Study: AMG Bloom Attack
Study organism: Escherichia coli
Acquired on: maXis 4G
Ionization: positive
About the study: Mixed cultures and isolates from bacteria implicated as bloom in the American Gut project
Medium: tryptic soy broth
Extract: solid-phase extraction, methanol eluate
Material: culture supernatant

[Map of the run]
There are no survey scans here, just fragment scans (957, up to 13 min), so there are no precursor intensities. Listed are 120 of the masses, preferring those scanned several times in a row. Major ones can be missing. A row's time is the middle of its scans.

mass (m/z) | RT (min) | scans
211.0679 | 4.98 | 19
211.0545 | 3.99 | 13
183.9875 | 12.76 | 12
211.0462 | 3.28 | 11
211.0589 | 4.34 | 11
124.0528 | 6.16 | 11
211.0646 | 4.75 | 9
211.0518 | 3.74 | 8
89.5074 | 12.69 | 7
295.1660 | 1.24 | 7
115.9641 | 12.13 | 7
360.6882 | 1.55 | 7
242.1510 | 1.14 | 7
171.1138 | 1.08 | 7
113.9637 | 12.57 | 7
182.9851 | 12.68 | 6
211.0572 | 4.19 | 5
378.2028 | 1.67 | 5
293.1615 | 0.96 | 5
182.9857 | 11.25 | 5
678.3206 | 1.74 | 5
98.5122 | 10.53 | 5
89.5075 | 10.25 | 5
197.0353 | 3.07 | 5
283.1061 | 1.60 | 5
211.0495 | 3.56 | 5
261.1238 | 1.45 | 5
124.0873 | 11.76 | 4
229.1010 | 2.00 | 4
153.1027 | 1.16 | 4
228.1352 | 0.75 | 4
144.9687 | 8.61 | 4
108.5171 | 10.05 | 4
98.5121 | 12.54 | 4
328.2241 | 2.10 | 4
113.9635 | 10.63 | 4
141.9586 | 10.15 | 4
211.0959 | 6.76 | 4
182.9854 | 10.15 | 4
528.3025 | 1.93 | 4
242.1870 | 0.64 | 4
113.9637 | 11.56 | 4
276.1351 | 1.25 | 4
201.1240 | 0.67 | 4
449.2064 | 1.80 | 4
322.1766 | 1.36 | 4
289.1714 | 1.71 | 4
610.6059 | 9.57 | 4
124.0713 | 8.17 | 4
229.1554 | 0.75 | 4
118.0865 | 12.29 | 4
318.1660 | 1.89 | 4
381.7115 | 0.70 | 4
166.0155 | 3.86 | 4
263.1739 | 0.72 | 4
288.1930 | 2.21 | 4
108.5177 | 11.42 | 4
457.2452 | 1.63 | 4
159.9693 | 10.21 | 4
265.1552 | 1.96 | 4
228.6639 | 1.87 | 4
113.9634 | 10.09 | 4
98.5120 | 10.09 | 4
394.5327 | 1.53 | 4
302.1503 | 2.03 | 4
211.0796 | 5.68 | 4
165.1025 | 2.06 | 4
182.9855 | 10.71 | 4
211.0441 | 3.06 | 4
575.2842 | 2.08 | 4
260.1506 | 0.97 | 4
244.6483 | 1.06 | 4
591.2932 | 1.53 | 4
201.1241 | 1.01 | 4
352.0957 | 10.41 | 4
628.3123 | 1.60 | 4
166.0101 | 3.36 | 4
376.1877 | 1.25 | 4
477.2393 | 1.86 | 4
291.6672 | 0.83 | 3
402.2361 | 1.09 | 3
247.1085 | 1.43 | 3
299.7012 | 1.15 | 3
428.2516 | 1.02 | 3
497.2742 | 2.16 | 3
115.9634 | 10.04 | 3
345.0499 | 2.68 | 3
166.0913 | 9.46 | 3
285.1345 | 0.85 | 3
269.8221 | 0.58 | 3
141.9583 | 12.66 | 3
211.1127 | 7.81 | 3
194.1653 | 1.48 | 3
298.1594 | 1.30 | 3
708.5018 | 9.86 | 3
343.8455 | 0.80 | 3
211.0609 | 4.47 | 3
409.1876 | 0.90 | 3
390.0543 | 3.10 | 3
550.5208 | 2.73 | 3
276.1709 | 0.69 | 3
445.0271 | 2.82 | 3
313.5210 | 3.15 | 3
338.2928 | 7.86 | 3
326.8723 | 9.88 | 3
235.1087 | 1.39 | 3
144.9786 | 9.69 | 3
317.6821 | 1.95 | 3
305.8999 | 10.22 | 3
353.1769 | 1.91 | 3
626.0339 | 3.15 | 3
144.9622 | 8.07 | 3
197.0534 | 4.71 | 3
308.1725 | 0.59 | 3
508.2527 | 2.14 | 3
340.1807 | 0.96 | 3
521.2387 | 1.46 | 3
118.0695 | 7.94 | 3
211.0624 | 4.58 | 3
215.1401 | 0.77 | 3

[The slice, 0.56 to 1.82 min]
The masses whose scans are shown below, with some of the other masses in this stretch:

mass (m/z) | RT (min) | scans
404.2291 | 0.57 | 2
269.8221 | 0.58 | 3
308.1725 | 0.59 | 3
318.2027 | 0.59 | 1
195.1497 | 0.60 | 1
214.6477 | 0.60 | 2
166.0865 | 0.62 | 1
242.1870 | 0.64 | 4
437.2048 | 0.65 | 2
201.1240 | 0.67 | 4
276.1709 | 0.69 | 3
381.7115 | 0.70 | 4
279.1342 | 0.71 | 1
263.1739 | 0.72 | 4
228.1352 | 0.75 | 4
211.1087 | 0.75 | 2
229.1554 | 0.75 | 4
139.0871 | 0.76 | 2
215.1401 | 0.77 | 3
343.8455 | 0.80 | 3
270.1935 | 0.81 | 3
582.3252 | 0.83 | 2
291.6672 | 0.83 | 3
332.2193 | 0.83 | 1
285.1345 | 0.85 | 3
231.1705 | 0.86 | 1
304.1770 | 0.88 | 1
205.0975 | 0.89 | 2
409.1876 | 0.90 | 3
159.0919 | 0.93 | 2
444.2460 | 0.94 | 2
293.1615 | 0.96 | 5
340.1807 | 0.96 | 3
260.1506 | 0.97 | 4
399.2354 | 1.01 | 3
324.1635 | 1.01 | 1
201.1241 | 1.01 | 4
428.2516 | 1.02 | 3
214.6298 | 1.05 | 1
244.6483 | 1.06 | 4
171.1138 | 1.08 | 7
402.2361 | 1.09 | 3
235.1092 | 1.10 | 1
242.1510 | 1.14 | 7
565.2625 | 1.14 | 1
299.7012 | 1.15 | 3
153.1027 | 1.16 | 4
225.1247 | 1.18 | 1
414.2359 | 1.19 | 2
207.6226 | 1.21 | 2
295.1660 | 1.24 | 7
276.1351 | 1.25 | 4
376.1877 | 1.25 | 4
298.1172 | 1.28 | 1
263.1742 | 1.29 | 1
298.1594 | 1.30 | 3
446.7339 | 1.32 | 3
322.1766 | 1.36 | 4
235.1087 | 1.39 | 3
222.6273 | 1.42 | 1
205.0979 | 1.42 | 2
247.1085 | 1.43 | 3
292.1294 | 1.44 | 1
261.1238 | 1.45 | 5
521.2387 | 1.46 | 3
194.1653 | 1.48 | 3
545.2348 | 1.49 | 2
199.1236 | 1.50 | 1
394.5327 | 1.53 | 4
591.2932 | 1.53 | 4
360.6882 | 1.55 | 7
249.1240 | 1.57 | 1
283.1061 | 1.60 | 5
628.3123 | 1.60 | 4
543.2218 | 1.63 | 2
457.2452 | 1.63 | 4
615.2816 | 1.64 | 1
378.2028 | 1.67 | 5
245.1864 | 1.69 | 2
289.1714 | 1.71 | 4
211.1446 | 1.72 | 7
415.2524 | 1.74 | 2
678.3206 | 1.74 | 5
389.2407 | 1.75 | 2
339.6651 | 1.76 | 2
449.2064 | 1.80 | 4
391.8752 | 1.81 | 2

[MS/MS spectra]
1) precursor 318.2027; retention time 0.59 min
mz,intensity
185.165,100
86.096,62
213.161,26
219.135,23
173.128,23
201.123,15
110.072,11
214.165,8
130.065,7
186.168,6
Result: Likely formula C14H27N3O5 ([M+H]+, ion C14H28N3O5+). Likely class: Polypeptides.
Peaks:
  86.096 C5H12N+
  130.065 C9H8N+
  173.128 C8H17N2O2+
  185.165 C10H21N2O+
  201.123 C9H17N2O3+
  213.161 C11H21N2O2+
  219.135 C9H19N2O4+ (C5H9NO lost)
Possible structures for C14H27N3O5 [M+H]+ (probability):
  0.06 Val-Leu-Ser, CC(C)CC(NC(=O)C(N)C(C)C)C(=O)NC(CO)C(=O)O
  0.04 Val-Ile-Ser, CCC(C)C(NC(=O)C(N)C(C)C)C(=O)NC(CO)C(=O)O
  0.04 Leu-Val-Ser, CC(C)CC(N)C(=O)NC(C(=O)NC(CO)C(=O)O)C(C)C
  0.86 other

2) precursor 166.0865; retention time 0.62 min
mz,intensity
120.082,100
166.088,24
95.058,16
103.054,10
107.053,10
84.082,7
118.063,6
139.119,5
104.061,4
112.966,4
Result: The ion is C9H12NO2+. Possibly formed in the source.
Peaks:
  84.082 C5H10N+ (C4H2O2 lost)
  103.054 C8H7+ (CH5NO2 lost)
  120.082 C8H10N+ (CH2O2 lost)

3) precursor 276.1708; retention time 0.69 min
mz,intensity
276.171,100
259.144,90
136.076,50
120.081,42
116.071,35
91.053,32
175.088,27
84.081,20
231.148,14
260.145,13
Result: The ion is C15H22N3O2+. Likely class: Carboxylic acids and derivatives.
Peaks:
  84.081 C5H10N+
  91.053 C7H7+
  116.071 C5H10NO2+
  120.081 C8H10N+
  136.076 C8H10NO+
  175.088 C10H11N2O+
  231.148 C14H19N2O+ (CH3NO lost)
  259.144 C15H19N2O2+ (NH3 lost)
  276.171 C15H22N3O2+ (precursor)
Possible structures for C15H21N3O2 [M+H]+ (probability):
  0.22 3-(4-aminobutyl)-6-benzylpiperazine-2,5-dione, NCCCCC1NC(=O)C(Cc2ccccc2)NC1=O
  0.06 CC(C)C1(C)N=C(C(N)Cc2ccc(O)cc2)NC1=O
  0.72 other

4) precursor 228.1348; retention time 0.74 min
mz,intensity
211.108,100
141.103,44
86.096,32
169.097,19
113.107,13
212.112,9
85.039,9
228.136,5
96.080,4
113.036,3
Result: Likely formula C10H17N3O3 ([M+H]+, ion C10H18N3O3+). Likely class: Carboxylic acids and derivatives.
Peaks:
  85.039 C3H5N2O+
  86.096 C5H12N+
  96.080 C6H10N+
  113.107 C6H13N2+
  141.103 C7H13N2O+ (C3H5NO2 lost)
  169.097 C8H13N2O2+ (C2H5NO lost)
  211.108 C10H15N2O3+ (NH3 lost)
  228.136 C10H18N3O3+ (precursor)
Possible structures for C10H17N3O3 [M+H]+ (probability):
  0.39 Cordycedipeptide A, CCC(C)C1NC(=O)C(CC(N)=O)NC1=O
  0.20 CC(C)CC1NC(=O)C(CC(N)=O)NC1=O
  0.41 other

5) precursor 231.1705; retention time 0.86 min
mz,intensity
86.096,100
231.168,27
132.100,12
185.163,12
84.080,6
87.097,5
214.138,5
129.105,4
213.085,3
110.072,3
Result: Likely formula C11H22N2O3 ([M+H]+, ion C11H23N2O3+). Likely class: Carboxylic acids and derivatives.
Peaks:
  84.080 C5H10N+
  86.096 C5H12N+
  185.163 C10H21N2O+ (CH2O2 lost)
  231.168 C11H23N2O3+ (precursor)

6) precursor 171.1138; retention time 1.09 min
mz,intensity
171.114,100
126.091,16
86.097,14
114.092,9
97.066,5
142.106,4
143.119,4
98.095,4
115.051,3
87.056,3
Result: The ion is C8H15N2O2+. Likely class: Carboxylic acids and derivatives. Possibly formed in the source.
Peaks:
  86.097 C5H12N+ (C3H3NO2 lost)
  87.056 C3H7N2O+ (C5H8O lost)
  97.066 C6H9O+ (C2H6N2O lost)
  98.095 C6H12N+ (C2H3NO2 lost)
  114.092 C6H12NO+ (C2H3NO lost)
  115.051 C4H7N2O2+ (C4H8 lost)
  126.091 C7H12NO+ (CH3NO lost)
  143.119 C7H15N2O+ (CO lost)
  171.114 C8H15N2O2+ (precursor)

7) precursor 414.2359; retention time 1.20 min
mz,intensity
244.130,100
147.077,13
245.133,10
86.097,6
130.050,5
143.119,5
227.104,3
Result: Likely formula C18H31N5O6 ([M+H]+, ion C18H32N5O6+). Likely class: Polypeptides.
Peaks:
  86.097 C5H12N+
  130.050 C5H8NO3+
  143.119 C7H15N2O+
  147.077 C5H11N2O3+
Possible structures for C18H31N5O6 [M+H]+ (probability):
  0.11 CCC(C)C(NC(=O)CN)C(=O)N1CCCC1C(=O)NC(CCC(N)=O)C(=O)O (in silico)
  0.05 CC(C)CC(NC(=O)CN)C(=O)N1CCCC1C(=O)NC(CCC(N)=O)C(=O)O (in silico)
  0.84 other

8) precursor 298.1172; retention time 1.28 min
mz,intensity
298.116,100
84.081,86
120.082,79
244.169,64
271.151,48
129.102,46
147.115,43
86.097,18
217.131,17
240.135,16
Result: The ion is C14H17N3NaO3+. Likely class: Carboxylic acids and derivatives. This ion alone may not settle the call.
Peaks:
  84.081 C5H10N+
  86.097 C5H12N+
  120.082 C8H10N+
  129.102 C6H13N2O+
  217.131 C13H17N2O+ (CNNaO2 lost)
  298.116 C14H17N3NaO3+ (precursor)

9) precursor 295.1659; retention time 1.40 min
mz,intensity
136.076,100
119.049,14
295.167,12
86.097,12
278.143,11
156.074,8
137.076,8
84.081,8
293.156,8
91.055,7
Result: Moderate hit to H-Tyr-Ile-OH, CCC(C)C(NC(=O)C(N)Cc1ccc(O)cc1)C(=O)O; C15H22N2O4 as [M+H]+. The formula is firmer than the structure. The spectrum does not separate it from H-Tyr-Leu-OH (CC(C)CC(NC(=O)C(N)Cc1ccc(O)cc1)C(=O)O). Class: Organic acids and derivatives / Carboxylic acids and derivatives.
Peaks:
  86.097 C5H12N+
  91.055 C7H7+
  119.049 C8H7O+
  136.076 C8H10NO+
  295.167 C15H23N2O4+ (precursor)

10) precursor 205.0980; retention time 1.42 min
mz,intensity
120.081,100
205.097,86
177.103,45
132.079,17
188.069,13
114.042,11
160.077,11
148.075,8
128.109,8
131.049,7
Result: The ion is C11H13N2O2+. Likely class: Carboxylic acids and derivatives.
Peaks:
  120.081 C8H10N+ (C3H3NO2 lost)
  131.049 C9H7O+ (C2H6N2O lost)
  132.079 C9H10N+ (C2H3NO2 lost)
  148.075 C9H10NO+ (C2H3NO lost)
  177.103 C10H13N2O+ (CO lost)
  188.069 C11H10NO2+ (NH3 lost)
  205.097 C11H13N2O2+ (precursor)

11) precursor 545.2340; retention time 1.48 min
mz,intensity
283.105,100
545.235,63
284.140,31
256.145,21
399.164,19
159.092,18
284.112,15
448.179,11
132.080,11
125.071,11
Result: Likely formula C25H32N6O8 ([M+H]+, ion C25H33N6O8+). Likely class: Polypeptides.
Peaks:
  125.071 C6H9N2O+
  132.080 C9H10N+
  159.092 C10H11N2+
  256.145 C15H18N3O+
  448.179 C20H26N5O7+ (C5H7NO lost)
  545.235 C25H33N6O8+ (precursor)
Possible structures for C25H32N6O8 [M+H]+ (probability):
  0.21 NC(=O)CCC(NC(=O)C(CC(=O)O)NC(=O)C(Cc1c[nH]c2ccccc12)NC(=O)C1CCCN1)C(=O)O (in silico)
  0.79 other

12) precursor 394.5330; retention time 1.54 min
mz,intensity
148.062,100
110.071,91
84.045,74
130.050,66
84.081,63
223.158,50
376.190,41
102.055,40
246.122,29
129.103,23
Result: By mass alone: 102.055 C4H8NO2+, 84.081 C5H10N+, 84.045 C4H6NO+. Possible markers: 84.081 (lysine or pipecolate immonium), 84.045 (glutamate or glutamine fragment). Formula: undetermined. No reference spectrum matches.

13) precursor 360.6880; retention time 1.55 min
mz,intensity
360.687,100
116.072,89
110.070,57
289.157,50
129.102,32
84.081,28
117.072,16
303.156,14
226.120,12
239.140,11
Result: By mass alone: 116.072 C5H10NO2+, 84.081 C5H10N+. Possible markers: 84.081 (lysine or pipecolate immonium). Formula: undetermined. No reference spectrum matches.

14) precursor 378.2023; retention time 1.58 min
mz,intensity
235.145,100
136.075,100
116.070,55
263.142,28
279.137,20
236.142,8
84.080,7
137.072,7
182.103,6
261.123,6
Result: Likely formula C19H27N3O5 ([M+H]+, ion C19H28N3O5+). Likely class: Carboxylic acids and derivatives.
Peaks:
  84.080 C5H10N+
  116.070 C5H10NO2+
  136.075 C8H10NO+
  137.072 C7H9N2O+
  182.103 C6H16NO5+
  235.145 C13H19N2O2+
  236.142 C17H18N+
  261.123 C14H17N2O3+
Possible structures for C19H27N3O5 [M+H]+ (probability):
  0.14 Tyr-Val-Pro, CC(C)C(NC(=O)C(N)Cc1ccc(O)cc1)C(=O)N1CCCC1C(=O)O
  0.07 Val-Tyr-Pro, CC(C)C(N)C(=O)NC(Cc1ccc(O)cc1)C(=O)N1CCCC1C(=O)O
  0.79 other

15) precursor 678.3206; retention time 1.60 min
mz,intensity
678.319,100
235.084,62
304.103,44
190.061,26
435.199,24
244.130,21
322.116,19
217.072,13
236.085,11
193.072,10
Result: Tentative composition C29H44N9O10+.
Peaks:
  190.061 C9H8N3O2+
  678.319 C29H44N9O10+ (precursor)

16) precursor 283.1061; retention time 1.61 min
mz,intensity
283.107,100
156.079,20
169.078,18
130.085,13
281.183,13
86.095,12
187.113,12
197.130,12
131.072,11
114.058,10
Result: The ion is C14H16N2NaO3+. This ion alone may not settle the call.

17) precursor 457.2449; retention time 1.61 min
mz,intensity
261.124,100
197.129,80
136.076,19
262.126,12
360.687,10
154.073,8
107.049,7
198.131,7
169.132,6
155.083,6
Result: [M+H]+ of C24H32N4O5; a weak lead is Mabetailiamide, CC(C)C1NC(=O)C2CCCN2C(=O)C(Cc2ccc(O)cc2)NC(=O)C2CCCN2C1=O or something close to it. Likely class: Carboxylic acids and derivatives.
Peaks:
  107.049 C7H7O+
  136.076 C8H10NO+
  155.083 C7H11N2O2+
  169.132 C9H17N2O+
  197.129 C10H17N2O2+

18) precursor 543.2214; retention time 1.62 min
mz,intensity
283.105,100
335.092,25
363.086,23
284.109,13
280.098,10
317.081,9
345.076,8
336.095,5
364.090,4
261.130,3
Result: The ion is C28H32N4NaO6+. Likely class: Carboxylic acids and derivatives.
Peaks:
  280.098 C17H14NO3+

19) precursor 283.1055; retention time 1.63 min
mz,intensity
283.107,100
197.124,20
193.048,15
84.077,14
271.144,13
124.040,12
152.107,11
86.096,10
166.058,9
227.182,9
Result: The ion is C14H16N2NaO3+. This ion alone may not settle the call.

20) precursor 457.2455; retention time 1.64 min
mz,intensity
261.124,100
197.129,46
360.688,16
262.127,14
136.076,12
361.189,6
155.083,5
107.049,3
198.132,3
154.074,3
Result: [M+H]+ of C24H32N4O5; a weak lead is Mabetailiamide, CC(C)C1NC(=O)C2CCCN2C(=O)C(Cc2ccc(O)cc2)NC(=O)C2CCCN2C1=O or something close to it. Likely class: Carboxylic acids and derivatives.
Peaks:
  136.076 C8H10NO+
  155.083 C7H11N2O2+
  197.129 C10H17N2O2+
  261.124 C14H17N2O3+

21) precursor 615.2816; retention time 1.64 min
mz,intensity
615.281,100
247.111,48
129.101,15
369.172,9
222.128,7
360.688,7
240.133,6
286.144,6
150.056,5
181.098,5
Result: Likely formula C26H42N6O9S ([M+H]+, ion C26H43N6O9S+). Likely class: Polypeptides.
Peaks:
  129.101 C6H13N2O+
  150.056 C8H8NO2+
  181.098 C9H13N2O2+
  240.133 C11H18N3O3+
  615.281 C26H43N6O9S+ (precursor)
Possible structures for C26H42N6O9S [M+H]+ (probability):
  0.23 CSCCC(NC(=O)C1CCCN1C(=O)C(CCC(=O)O)NC(=O)C(CCCCN)NC(=O)C1CCC(=O)N1)C(=O)O (in silico)
  0.77 other

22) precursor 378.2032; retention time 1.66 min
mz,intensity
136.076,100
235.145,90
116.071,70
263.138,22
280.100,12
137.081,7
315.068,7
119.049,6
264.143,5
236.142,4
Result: Likely formula C19H27N3O5 ([M+H]+, ion C19H28N3O5+). Likely class: Carboxylic acids and derivatives.
Peaks:
  116.071 C5H10NO2+
  119.049 C8H7O+
  136.076 C8H10NO+
  235.145 C13H19N2O2+
  263.138 C14H19N2O3+
Possible structures for C19H27N3O5 [M+H]+ (probability):
  0.27 Val-Tyr-Pro, CC(C)C(N)C(=O)NC(Cc1ccc(O)cc1)C(=O)N1CCCC1C(=O)O
  0.20 Tyr-Val-Pro, CC(C)C(NC(=O)C(N)Cc1ccc(O)cc1)C(=O)N1CCCC1C(=O)O
  0.53 other

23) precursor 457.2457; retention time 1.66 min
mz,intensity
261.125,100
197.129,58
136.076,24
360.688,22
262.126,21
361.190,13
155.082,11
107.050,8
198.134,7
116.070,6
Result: [M+H]+ of C24H32N4O5; a weak lead is Mabetailiamide, CC(C)C1NC(=O)C2CCCN2C(=O)C(Cc2ccc(O)cc2)NC(=O)C2CCCN2C1=O or something close to it. Likely class: Carboxylic acids and derivatives.
Peaks:
  107.050 C7H7O+
  116.070 C5H10NO2+
  136.076 C8H10NO+
  155.082 C7H11N2O2+
  197.129 C10H17N2O2+
  361.190 C23H25N2O2+

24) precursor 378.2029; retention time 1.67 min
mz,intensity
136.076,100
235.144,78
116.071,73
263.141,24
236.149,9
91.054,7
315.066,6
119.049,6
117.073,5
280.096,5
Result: Likely formula C19H27N3O5 ([M+H]+, ion C19H28N3O5+). Likely class: Carboxylic acids and derivatives.
Peaks:
  91.054 C7H7+
  116.071 C5H10NO2+
  119.049 C8H7O+
  136.076 C8H10NO+
  235.144 C13H19N2O2+
Possible structures for C19H27N3O5 [M+H]+ (probability):
  0.27 Val-Tyr-Pro, CC(C)C(N)C(=O)NC(Cc1ccc(O)cc1)C(=O)N1CCCC1C(=O)O
  0.20 Tyr-Val-Pro, CC(C)C(NC(=O)C(N)Cc1ccc(O)cc1)C(=O)N1CCCC1C(=O)O
  0.53 other

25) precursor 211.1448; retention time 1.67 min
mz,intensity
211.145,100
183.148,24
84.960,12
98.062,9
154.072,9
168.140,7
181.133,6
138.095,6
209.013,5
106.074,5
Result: Tentative composition C11H19N2O2+.

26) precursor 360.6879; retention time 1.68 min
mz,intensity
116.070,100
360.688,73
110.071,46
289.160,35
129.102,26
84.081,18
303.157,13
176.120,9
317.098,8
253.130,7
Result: By mass alone: 116.070 C5H10NO2+, 84.081 C5H10N+. Possible markers: 84.081 (lysine or pipecolate immonium). Formula: undetermined. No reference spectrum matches.

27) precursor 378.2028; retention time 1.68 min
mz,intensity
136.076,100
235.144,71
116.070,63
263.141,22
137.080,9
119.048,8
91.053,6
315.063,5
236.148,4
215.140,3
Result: [M+H]+ of C19H27N3O5; probably Tyr-Val-Pro, CC(C)C(NC(=O)C(N)Cc1ccc(O)cc1)C(=O)N1CCCC1C(=O)O or a near isomer. Likely class: Carboxylic acids and derivatives.
Peaks:
  91.053 C7H7+
  116.070 C5H10NO2+
  119.048 C8H7O+
  136.076 C8H10NO+
  235.144 C13H19N2O2+

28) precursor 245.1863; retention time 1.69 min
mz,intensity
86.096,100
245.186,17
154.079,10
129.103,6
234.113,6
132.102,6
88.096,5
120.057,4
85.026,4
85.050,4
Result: Likely formula C12H24N2O3 ([M+H]+, ion C12H25N2O3+). Likely class: Carboxylic acids and derivatives.
Peaks:
  86.096 C5H12N+
  129.103 C6H13N2O+
  132.102 C6H14NO2+
  245.186 C12H25N2O3+ (precursor)
Possible structures for C12H24N2O3 [M+H]+ (probability):
  0.12 Leucylleucine, CC(C)CC(N)C(=O)NC(CC(C)C)C(=O)O
  0.08 H-Leu-Ile-OH, CCC(C)C(NC(=O)C(N)CC(C)C)C(=O)O
  0.05 H-Ile-Leu-OH, CCC(C)C(N)C(=O)NC(CC(C)C)C(=O)O
  0.75 other

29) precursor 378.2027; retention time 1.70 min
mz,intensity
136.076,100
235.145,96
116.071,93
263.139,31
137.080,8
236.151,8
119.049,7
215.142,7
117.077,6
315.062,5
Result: Likely formula C19H27N3O5 ([M+H]+, ion C19H28N3O5+). Likely class: Carboxylic acids and derivatives.
Peaks:
  116.071 C5H10NO2+
  119.049 C8H7O+
  136.076 C8H10NO+
  215.142 C15H19O+
  235.145 C13H19N2O2+
  263.139 C14H19N2O3+
Possible structures for C19H27N3O5 [M+H]+ (probability):
  0.27 Val-Tyr-Pro, CC(C)C(N)C(=O)NC(Cc1ccc(O)cc1)C(=O)N1CCCC1C(=O)O
  0.20 Tyr-Val-Pro, CC(C)C(NC(=O)C(N)Cc1ccc(O)cc1)C(=O)N1CCCC1C(=O)O
  0.53 other

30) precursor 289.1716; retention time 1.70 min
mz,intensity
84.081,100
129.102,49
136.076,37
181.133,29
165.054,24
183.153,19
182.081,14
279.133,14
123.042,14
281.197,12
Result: By mass alone: 84.081 C5H10N+. Possible markers: 84.081 (lysine or pipecolate immonium). Formula: undetermined. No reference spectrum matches.

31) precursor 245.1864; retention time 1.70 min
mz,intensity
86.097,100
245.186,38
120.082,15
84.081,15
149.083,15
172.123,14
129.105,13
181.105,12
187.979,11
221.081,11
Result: Likely formula C12H24N2O3 ([M+H]+, ion C12H25N2O3+). Likely class: Carboxylic acids and derivatives.
Peaks:
  84.081 C5H10N+
  86.097 C5H12N+
  245.186 C12H25N2O3+ (precursor)
Possible structures for C12H24N2O3 [M+H]+ (probability):
  0.13 Leucylleucine, CC(C)CC(N)C(=O)NC(CC(C)C)C(=O)O
  0.05 H-Leu-Ile-OH, CCC(C)C(NC(=O)C(N)CC(C)C)C(=O)O
  0.82 other

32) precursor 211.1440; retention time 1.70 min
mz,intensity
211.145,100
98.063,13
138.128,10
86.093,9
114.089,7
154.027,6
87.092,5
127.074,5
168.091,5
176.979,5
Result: Tentative composition C11H19N2O2+.

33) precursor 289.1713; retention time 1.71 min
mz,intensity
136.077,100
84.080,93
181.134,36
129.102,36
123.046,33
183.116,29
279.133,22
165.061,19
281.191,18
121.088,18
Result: By mass alone: 84.080 C5H10N+. Possible markers: 84.080 (lysine or pipecolate immonium). Formula: undetermined. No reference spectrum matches.

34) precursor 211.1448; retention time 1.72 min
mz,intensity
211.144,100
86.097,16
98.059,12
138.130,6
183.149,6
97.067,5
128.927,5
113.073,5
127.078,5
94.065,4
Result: [M+H]+ of C11H18N2O2; a weak lead is Cyclo(proline-leucine), CC(C)CC1NC(=O)C2CCCN2C1=O or something close to it.

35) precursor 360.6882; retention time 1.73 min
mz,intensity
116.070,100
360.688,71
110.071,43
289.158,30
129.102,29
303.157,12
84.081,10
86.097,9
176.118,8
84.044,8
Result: By mass alone: 116.070 C5H10NO2+, 86.097 C5H12N+, 84.081 C5H10N+. Formula: undetermined. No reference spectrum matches.

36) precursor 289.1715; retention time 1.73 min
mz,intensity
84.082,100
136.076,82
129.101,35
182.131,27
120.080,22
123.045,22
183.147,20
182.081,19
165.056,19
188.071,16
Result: By mass alone: 84.082 C5H10N+. Possible markers: 84.082 (lysine or pipecolate immonium). Formula: undetermined. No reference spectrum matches.

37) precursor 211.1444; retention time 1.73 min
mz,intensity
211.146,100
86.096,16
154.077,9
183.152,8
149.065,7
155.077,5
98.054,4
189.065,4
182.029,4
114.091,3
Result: Likely formula C11H18N2O2 ([M+H]+, ion C11H19N2O2+).

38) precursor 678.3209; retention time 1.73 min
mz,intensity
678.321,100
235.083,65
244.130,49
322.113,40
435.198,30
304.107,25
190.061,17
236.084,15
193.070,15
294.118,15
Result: Tentative composition C29H44N9O10+.
Peaks:
  190.061 C9H8N3O2+
  678.321 C29H44N9O10+ (precursor)

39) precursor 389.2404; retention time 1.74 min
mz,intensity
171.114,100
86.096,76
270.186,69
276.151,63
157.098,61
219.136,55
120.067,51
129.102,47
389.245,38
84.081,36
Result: Likely formula C17H32N4O6 ([M+H]+, ion C17H33N4O6+). Likely class: Polypeptides.
Peaks:
  84.081 C5H10N+
  86.096 C5H12N+
  120.067 C4H10NO3+
  129.102 C6H13N2O+
  157.098 C7H13N2O2+
  171.114 C8H15N2O2+

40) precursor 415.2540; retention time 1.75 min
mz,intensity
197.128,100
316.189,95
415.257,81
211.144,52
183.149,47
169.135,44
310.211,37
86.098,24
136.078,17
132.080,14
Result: Likely formula C19H34N4O6 ([M+H]+, ion C19H35N4O6+). Likely class: Polypeptides. This scan alone may not settle the call.
Peaks:
  132.080 C9H10N+
  183.149 C10H19N2O+
  197.128 C10H17N2O2+
  211.144 C11H19N2O2+
  310.211 C16H28N3O3+
  415.257 C19H35N4O6+ (precursor)

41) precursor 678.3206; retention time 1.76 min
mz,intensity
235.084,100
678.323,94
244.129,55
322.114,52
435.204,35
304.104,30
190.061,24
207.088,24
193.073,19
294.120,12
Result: Tentative composition C29H44N9O10+.
Peaks:
  190.061 C9H8N3O2+
  207.088 C9H11N4O2+
  678.323 C29H44N9O10+ (precursor)

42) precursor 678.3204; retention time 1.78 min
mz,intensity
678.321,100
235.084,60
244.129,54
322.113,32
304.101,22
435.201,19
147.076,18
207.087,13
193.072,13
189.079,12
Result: Tentative composition C29H44N9O10+.
Peaks:
  147.076 C5H11N2O3+
  678.321 C29H44N9O10+ (precursor)

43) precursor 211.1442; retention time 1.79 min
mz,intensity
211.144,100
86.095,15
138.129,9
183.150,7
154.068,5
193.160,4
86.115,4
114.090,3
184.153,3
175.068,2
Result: [M+H]+ of C11H18N2O2; a weak lead is Cyclo(proline-leucine), CC(C)CC1NC(=O)C2CCCN2C1=O or something close to it. Likely class: Carboxylic acids and derivatives.
Peaks:
  86.095 C5H12N+
  114.090 C6H12NO+ (C5H7NO lost)
  138.129 C9H16N+ (C2H3NO2 lost)
  183.150 C10H19N2O+ (CO lost)
  211.144 C11H19N2O2+ (precursor)
Possible structures for C11H18N2O2 [M+H]+ (probability):
  0.39 Cyclo(proline-leucine), CC(C)CC1NC(=O)C2CCCN2C1=O
  0.05 CCCCC1NC(=O)C2CCCN2C1=O
  0.56 other

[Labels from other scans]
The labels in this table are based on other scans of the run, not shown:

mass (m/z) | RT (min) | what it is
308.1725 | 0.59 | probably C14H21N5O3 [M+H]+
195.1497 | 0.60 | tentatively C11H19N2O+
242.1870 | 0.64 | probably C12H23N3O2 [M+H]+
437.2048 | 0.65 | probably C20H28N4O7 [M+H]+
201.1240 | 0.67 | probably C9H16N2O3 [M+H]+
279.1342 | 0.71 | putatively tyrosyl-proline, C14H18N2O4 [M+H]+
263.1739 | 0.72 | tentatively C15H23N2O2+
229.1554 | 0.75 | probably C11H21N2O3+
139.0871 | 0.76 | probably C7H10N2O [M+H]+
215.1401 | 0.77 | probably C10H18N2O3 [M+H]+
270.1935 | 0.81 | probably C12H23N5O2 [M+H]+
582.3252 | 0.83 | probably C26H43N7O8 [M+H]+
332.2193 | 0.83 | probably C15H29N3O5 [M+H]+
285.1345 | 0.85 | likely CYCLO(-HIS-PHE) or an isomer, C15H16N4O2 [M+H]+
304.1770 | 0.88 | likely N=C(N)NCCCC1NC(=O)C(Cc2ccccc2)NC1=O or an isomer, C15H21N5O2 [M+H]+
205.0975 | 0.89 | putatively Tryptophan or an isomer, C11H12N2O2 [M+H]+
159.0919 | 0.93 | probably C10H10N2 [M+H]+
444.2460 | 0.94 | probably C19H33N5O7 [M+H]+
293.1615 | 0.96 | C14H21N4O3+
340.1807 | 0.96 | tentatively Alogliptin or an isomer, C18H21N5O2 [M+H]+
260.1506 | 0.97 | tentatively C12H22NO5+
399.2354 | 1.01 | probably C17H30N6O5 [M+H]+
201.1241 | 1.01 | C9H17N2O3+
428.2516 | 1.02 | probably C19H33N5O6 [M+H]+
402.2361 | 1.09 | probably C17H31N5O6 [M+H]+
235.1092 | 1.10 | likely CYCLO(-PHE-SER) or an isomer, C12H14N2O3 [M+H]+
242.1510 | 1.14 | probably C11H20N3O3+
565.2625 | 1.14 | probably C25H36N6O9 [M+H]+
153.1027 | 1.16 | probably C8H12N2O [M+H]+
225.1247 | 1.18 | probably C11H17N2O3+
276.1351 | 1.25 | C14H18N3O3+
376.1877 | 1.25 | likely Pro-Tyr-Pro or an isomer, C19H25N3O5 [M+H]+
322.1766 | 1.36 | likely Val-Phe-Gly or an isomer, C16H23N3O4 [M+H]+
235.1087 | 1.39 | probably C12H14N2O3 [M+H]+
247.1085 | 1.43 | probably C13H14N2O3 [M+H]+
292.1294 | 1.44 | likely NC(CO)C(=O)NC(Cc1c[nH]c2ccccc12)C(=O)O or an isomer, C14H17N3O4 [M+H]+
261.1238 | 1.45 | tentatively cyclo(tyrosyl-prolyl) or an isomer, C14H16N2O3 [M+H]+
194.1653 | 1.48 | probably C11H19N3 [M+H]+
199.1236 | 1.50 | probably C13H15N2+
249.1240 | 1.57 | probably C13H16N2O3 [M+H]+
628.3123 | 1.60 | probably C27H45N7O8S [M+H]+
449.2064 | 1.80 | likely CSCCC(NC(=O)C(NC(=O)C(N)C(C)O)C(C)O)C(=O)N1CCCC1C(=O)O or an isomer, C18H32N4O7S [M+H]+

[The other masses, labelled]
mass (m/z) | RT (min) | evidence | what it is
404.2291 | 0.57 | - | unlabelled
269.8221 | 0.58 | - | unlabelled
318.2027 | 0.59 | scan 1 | probably C14H27N3O5 [M+H]+
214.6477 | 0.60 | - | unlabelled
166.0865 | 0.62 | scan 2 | C9H12NO2+
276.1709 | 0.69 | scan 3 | C15H22N3O2+
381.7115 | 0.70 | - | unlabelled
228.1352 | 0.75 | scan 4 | probably C10H17N3O3 [M+H]+
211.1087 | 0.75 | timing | probably [M+H-NH3]+ of the molecule that gives 228.1352 (C10H17N3O3)
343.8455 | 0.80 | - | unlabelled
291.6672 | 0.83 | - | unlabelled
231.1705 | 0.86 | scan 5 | probably C11H22N2O3 [M+H]+
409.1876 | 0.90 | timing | probably [2M+H]+ of the molecule that gives 205.0975 (putatively Tryptophan or an isomer)
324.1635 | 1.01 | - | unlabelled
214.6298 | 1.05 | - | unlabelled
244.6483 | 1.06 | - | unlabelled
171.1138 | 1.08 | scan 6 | C8H15N2O2+
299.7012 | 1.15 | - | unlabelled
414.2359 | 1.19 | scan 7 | probably C18H31N5O6 [M+H]+
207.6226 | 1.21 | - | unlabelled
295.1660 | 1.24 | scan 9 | tentatively H-Tyr-Ile-OH or an isomer, C15H22N2O4 [M+H]+
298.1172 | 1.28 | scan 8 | probably C14H17N3NaO3+
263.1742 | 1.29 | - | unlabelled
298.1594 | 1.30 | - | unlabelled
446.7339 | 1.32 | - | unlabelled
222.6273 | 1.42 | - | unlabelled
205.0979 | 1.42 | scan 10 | C11H13N2O2+
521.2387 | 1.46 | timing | probably [2M+H]+ of the molecule that gives 261.1238 (tentatively cyclo(tyrosyl-prolyl) or an isomer)
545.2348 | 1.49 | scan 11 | probably C25H32N6O8 [M+H]+
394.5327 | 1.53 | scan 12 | unlabelled
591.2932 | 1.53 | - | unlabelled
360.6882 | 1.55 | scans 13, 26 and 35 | unlabelled
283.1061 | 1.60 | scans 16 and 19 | probably C14H16N2NaO3+
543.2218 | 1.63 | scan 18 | C28H32N4NaO6+
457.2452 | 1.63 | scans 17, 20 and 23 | tentatively Mabetailiamide or an isomer, C24H32N4O5 [M+H]+
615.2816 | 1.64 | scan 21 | probably C26H42N6O9S [M+H]+
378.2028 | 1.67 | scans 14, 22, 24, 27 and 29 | likely Tyr-Val-Pro or an isomer, C19H27N3O5 [M+H]+
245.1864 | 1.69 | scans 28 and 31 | probably C12H24N2O3 [M+H]+
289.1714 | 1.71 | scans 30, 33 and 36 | unlabelled
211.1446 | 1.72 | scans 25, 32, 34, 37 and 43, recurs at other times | tentatively Cyclo(proline-leucine) or an isomer, C11H18N2O2 [M+H]+ (perhaps background, or a peak's tail)
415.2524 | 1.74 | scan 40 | probably C19H34N4O6 [M+H]+
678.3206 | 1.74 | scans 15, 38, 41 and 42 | tentatively C29H44N9O10+
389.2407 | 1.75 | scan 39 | probably C17H32N4O6 [M+H]+
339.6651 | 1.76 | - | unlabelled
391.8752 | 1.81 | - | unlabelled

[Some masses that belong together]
- At 0.75 min, 2 masses probably come from one molecule, C10H17N3O3: 228.1352 [M+H]+ and 211.1087 [M+H-NH3]+.
- At 0.89 min, 2 masses probably come from one molecule, putatively Tryptophan or an isomer (C11H12N2O2): 205.0975 [M+H]+ and 409.1876 [2M+H]+.
- At 1.45 min, 2 masses probably come from one molecule, tentatively cyclo(tyrosyl-prolyl) or an isomer (C14H16N2O3): 261.1238 [M+H]+ and 521.2387 [2M+H]+.